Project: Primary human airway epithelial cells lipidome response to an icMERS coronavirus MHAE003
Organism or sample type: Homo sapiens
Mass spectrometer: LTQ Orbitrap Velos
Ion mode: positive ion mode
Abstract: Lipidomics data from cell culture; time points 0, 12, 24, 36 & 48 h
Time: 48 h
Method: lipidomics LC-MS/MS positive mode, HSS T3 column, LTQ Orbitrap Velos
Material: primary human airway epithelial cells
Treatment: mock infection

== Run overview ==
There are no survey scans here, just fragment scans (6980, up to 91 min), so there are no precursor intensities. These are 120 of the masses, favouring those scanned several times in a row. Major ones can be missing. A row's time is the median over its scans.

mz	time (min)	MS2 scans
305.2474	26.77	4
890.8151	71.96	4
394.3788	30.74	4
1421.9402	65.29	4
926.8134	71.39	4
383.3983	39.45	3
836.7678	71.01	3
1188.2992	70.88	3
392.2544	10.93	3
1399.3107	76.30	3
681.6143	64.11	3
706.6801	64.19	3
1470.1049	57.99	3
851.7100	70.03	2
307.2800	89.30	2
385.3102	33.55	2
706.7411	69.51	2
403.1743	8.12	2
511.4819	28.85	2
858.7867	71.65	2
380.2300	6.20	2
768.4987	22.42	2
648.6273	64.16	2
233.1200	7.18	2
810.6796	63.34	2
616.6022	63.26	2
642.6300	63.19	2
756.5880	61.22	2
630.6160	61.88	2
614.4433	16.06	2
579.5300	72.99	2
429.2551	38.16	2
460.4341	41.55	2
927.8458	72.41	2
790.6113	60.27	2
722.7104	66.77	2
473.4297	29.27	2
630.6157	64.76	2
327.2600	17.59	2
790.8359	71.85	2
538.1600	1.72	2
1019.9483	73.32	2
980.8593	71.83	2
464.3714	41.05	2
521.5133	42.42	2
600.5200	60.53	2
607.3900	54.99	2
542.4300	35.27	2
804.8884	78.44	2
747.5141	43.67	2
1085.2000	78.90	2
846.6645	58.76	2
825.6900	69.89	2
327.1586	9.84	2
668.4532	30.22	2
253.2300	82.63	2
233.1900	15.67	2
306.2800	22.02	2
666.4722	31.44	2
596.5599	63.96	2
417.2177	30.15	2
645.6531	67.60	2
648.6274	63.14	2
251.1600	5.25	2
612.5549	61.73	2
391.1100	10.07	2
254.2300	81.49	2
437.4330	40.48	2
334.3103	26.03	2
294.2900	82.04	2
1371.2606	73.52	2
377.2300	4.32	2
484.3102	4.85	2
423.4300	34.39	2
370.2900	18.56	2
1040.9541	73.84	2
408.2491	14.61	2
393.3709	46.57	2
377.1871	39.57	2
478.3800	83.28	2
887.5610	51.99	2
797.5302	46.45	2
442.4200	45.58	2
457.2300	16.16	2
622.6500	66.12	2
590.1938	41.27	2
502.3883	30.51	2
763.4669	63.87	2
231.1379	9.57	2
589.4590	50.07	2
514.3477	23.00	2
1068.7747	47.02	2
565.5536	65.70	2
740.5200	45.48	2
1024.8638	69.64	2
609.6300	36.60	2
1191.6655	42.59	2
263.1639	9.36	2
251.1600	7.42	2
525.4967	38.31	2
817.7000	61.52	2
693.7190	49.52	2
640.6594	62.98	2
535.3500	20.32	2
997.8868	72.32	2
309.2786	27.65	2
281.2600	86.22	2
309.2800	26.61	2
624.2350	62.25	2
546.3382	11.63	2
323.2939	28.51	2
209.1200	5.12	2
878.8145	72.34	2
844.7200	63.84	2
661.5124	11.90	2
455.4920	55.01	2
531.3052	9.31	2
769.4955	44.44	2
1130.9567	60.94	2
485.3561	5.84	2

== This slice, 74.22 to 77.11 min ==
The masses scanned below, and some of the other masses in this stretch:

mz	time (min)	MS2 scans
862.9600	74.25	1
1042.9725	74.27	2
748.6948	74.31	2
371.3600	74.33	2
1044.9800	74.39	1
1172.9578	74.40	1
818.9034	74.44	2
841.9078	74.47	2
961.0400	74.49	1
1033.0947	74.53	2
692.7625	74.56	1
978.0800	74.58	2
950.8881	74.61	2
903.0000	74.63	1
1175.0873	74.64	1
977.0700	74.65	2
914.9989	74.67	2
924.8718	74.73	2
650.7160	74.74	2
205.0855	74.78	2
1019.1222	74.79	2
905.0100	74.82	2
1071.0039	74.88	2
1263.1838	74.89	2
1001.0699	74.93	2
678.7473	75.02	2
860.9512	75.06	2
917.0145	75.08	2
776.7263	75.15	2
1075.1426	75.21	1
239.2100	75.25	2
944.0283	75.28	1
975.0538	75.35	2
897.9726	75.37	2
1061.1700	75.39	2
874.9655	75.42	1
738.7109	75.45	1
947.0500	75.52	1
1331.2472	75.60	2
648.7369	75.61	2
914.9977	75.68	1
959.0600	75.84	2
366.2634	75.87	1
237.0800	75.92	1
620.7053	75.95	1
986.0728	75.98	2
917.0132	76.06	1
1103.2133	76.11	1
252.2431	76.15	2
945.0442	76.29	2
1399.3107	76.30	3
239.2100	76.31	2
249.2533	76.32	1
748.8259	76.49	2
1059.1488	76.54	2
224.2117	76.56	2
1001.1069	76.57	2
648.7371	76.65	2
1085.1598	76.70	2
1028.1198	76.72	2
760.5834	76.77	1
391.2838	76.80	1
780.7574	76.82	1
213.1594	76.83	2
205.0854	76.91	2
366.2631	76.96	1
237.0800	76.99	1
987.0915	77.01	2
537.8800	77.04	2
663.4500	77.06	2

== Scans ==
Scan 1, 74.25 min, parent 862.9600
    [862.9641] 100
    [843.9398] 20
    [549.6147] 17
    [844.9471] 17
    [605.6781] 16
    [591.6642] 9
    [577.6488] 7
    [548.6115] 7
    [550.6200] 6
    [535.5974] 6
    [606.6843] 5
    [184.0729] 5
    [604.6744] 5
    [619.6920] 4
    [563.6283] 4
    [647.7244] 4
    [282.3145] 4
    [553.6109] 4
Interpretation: Precursor loses H2O to 844.9471.

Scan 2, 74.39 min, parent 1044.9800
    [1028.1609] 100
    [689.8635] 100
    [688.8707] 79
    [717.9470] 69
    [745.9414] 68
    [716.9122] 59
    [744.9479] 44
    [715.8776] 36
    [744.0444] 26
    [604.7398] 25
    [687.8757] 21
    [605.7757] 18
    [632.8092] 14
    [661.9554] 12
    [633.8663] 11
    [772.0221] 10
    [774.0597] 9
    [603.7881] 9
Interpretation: Ion formula probably C67H128NO6+. The selected precursor is its M+2 isotope peak.

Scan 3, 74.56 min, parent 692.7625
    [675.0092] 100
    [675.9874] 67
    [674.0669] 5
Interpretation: Reads as inorganic or metal-containing ion. This scan alone may not settle the call.

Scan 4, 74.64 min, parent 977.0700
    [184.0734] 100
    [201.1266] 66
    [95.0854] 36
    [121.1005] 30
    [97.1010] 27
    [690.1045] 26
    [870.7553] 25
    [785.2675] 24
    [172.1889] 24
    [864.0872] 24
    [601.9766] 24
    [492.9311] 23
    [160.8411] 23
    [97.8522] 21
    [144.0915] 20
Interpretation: By mass alone: 97.1010 C7H13+, 95.0854 C7H11+.

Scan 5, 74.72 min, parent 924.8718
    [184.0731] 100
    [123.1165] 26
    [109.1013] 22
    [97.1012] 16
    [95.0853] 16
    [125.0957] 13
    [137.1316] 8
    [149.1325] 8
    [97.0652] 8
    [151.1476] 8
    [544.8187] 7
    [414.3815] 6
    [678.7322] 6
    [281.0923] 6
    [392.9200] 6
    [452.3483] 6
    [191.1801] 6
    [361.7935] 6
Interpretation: By mass alone: 149.1325 C11H17+, 123.1165 C9H15+, 109.1013 C8H13+, 97.1012 C7H13+, 95.0853 C7H11+.

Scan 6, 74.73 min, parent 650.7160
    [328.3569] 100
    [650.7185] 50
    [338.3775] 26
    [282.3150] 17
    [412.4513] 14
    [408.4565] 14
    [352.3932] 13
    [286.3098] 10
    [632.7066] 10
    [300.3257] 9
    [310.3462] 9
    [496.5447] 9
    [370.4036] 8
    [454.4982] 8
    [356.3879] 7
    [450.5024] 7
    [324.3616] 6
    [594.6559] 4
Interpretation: Ion formula probably C44H92NO+.
Peaks: 282.3150 C19H40N+; 286.3098 C18H40NO+; 300.3257 C19H42NO+; 310.3462 C21H44N+; 324.3616 C22H46N+; 328.3569 C21H46NO+; 338.3775 C23H48N+; 352.3932 C24H50N+; 356.3879 C23H50NO+; 370.4036 C24H52NO+; 408.4565 C28H58N+; 412.4513 C27H58NO+; 450.5024 C31H64N+; 454.4982 C30H64NO+ loss of C14H28; 496.5447 C33H70NO+ loss of C11H22; 632.7066 C44H90N+ loss of H2O; 650.7185 C44H92NO+ precursor

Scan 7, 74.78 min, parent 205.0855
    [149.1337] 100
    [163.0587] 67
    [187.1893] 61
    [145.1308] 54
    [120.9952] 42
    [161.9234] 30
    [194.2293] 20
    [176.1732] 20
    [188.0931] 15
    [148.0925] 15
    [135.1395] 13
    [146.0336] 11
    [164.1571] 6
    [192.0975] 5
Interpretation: Ion formula probably C12H13O3+. This scan alone may not settle the call. Much of the strong signal is not assigned to this ion.

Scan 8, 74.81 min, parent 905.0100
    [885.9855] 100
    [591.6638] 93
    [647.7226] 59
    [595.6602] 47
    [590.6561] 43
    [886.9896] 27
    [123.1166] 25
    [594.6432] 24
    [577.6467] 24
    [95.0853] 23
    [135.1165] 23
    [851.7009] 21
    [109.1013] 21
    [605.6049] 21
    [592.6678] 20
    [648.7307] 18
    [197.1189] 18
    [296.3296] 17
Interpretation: By mass alone: 135.1165 C10H15+, 123.1166 C9H15+, 109.1013 C8H13+, 95.0853 C7H11+.

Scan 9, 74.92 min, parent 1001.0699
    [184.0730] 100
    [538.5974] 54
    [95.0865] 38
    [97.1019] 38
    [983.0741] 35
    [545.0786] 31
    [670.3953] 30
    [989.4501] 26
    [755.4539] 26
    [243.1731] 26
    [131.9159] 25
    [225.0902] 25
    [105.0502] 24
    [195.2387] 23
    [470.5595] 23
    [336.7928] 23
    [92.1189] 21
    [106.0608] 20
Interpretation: By mass alone: 97.1019 C7H13+, 95.0865 C7H11+.

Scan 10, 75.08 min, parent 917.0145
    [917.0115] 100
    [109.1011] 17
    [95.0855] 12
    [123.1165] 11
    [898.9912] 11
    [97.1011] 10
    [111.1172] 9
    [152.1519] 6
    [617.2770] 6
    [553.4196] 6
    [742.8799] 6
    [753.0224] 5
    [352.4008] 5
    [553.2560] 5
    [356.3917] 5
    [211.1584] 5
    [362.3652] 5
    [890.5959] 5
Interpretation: By mass alone: 123.1165 C9H15+, 111.1172 C8H15+, 109.1011 C8H13+, 97.1011 C7H13+, 95.0855 C7H11+.

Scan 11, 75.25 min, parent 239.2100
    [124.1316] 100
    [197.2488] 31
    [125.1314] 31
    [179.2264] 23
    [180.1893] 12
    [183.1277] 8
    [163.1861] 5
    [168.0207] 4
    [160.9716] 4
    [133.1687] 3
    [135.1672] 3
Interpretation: Ion formula C14H27N2O+; adduct and structure open. This scan alone may not settle the call. Much of the strong signal is not assigned to this ion.

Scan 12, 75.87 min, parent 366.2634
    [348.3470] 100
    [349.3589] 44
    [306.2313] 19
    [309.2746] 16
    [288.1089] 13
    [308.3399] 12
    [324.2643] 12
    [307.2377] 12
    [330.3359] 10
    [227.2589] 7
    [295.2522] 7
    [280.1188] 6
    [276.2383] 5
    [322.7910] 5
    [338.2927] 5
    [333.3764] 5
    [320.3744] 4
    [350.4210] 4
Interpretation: Ion formula probably C21H36NO4+. This scan alone may not settle the call. Much of the strong signal is not assigned to this ion.

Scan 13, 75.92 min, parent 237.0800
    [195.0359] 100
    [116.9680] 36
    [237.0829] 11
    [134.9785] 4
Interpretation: Reads as inorganic or metal-containing ion.

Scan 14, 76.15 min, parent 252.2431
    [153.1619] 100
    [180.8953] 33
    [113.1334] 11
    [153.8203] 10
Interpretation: Ion formula C15H30N3+; adduct and structure open. This scan alone may not settle the call. Much of the strong signal is not assigned to this ion.

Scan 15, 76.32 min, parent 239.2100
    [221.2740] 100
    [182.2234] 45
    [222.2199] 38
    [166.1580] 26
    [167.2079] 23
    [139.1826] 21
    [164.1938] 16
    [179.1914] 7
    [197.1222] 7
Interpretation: Ion formula C14H27N2O+; adduct and structure open. This scan alone may not settle the call. Much of the strong signal is not assigned to this ion.

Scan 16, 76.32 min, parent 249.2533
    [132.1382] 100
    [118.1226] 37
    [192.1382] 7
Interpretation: By mass alone: 132.1382 C7H18NO+, 118.1226 C6H16NO+.

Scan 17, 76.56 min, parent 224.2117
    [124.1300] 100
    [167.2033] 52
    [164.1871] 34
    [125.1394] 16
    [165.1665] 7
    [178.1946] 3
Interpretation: Ion formula C13H26N3+; adduct and structure open. This scan alone may not settle the call. Much of the strong signal is not assigned to this ion.

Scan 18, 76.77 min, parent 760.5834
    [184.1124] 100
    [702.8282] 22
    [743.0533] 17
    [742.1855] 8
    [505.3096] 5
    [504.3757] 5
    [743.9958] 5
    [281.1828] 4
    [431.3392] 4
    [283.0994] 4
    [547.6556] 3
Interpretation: Tentatively the lipid PC 34:1 (C42H82NO8P, [M+H]+).
Peaks: 184.1124 C13H14N+

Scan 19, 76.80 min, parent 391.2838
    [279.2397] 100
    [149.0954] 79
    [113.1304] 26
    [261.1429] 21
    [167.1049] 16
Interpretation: Ion formula probably C24H39O4+. This scan alone may not settle the call. Much of the strong signal is not assigned to this ion.

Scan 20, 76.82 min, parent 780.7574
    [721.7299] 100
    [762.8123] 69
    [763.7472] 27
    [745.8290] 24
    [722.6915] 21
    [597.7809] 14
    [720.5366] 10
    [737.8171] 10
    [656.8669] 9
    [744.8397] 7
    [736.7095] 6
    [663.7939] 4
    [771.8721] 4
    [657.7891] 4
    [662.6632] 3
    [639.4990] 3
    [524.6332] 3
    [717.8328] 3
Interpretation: Ion formula probably C53H98NO2+. This scan alone may not settle the call. Much of the strong signal is not assigned to this ion.

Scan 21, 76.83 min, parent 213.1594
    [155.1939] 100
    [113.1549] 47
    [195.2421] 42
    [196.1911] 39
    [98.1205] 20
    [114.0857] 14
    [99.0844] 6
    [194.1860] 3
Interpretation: Ion formula probably C11H21N2O2+. This scan alone may not settle the call. Much of the strong signal is not assigned to this ion.

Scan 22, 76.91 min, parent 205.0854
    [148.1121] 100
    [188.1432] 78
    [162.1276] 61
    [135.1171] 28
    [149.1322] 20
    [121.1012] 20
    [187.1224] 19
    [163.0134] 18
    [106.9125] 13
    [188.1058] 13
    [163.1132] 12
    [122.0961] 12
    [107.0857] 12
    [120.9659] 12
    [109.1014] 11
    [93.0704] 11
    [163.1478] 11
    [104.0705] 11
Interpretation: Ion formula probably C12H13O3+. The call may need more than this one scan.

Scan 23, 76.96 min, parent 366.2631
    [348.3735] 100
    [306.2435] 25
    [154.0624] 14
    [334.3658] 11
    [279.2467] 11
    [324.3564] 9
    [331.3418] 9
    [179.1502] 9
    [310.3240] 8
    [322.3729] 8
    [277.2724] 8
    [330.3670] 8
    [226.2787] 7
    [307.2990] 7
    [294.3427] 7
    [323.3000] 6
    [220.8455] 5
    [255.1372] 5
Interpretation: Ion formula probably C21H36NO4+. This scan alone may not settle the call.

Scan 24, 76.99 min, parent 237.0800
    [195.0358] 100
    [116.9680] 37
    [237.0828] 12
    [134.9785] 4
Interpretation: Reads as inorganic or metal-containing ion.

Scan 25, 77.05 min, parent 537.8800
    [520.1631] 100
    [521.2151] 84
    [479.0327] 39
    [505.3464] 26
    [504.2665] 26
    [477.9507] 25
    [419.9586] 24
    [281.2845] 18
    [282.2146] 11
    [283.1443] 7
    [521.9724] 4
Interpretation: Reads as inorganic or metal-containing ion. This scan alone may not settle the call.

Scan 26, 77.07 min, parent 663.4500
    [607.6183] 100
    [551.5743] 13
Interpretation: Ion formula C42H64O4P+; adduct and structure open. This scan alone may not settle the call. Much of the strong signal is not assigned to this ion.

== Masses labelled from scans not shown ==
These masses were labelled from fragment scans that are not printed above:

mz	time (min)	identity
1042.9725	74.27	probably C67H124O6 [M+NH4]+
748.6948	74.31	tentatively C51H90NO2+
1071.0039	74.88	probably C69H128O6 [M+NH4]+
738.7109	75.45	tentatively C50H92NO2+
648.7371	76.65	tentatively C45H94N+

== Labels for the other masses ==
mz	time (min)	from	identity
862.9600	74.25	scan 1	no label
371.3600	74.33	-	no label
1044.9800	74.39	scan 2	perhaps an isotope peak of C67H128NO6+
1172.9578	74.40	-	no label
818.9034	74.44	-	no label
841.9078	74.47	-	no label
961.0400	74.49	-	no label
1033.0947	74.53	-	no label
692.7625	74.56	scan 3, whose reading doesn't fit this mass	no label
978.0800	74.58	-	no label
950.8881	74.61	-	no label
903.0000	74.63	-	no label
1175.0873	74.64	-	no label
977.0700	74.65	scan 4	no label
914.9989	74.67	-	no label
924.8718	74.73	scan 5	no label
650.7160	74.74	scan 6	tentatively C44H92NO+
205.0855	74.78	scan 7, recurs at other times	tentatively C12H13O3+ (the spectrum may be mixed) (perhaps background, or a peak's tail)
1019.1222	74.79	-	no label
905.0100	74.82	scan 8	no label
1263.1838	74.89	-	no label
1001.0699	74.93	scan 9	no label
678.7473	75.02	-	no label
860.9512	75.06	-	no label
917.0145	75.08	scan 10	no label
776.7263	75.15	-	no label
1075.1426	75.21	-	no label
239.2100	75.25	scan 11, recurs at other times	probably C14H27N2O+ (the spectrum may be mixed) (perhaps background, or a peak's tail)
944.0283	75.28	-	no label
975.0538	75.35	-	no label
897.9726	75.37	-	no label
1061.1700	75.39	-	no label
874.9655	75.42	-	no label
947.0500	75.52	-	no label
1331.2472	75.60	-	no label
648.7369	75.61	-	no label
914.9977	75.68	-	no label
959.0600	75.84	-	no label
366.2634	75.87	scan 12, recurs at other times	tentatively C21H36NO4+ (the spectrum may be mixed) (perhaps background, or a peak's tail)
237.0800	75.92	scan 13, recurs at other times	probably an inorganic or metal-containing ion (perhaps background, or a peak's tail)
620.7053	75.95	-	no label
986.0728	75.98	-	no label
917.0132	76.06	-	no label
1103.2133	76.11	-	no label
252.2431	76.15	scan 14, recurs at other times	probably C15H30N3+ (the spectrum may be mixed) (perhaps background, or a peak's tail)
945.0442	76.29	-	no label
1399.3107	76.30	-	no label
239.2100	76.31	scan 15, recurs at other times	probably C14H27N2O+ (the spectrum may be mixed) (perhaps background, or a peak's tail)
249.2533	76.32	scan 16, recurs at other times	no label (perhaps background, or a peak's tail)
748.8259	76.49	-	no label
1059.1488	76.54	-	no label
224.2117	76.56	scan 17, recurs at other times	probably C13H26N3+ (the spectrum may be mixed) (perhaps background, or a peak's tail)
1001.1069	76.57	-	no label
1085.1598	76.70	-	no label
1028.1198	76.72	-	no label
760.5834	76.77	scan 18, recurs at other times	tentatively PC 34:1, C42H82NO8P [M+H]+ (perhaps background, or a peak's tail)
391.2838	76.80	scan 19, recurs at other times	tentatively C24H39O4+ (the spectrum may be mixed) (perhaps background, or a peak's tail)
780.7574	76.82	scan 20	tentatively C53H98NO2+ (the spectrum may be mixed)
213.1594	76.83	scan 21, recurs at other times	tentatively C11H21N2O2+ (the spectrum may be mixed) (perhaps background, or a peak's tail)
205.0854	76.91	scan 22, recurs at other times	tentatively C12H13O3+ (perhaps background, or a peak's tail)
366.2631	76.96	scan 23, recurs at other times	tentatively C21H36NO4+ (perhaps background, or a peak's tail)
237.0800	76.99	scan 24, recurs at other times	probably an inorganic or metal-containing ion (perhaps background, or a peak's tail)
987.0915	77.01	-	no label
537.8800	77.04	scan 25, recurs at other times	probably an inorganic or metal-containing ion (perhaps background, or a peak's tail)
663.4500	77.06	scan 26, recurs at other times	probably C42H64O4P+ (the spectrum may be mixed) (perhaps background, or a peak's tail)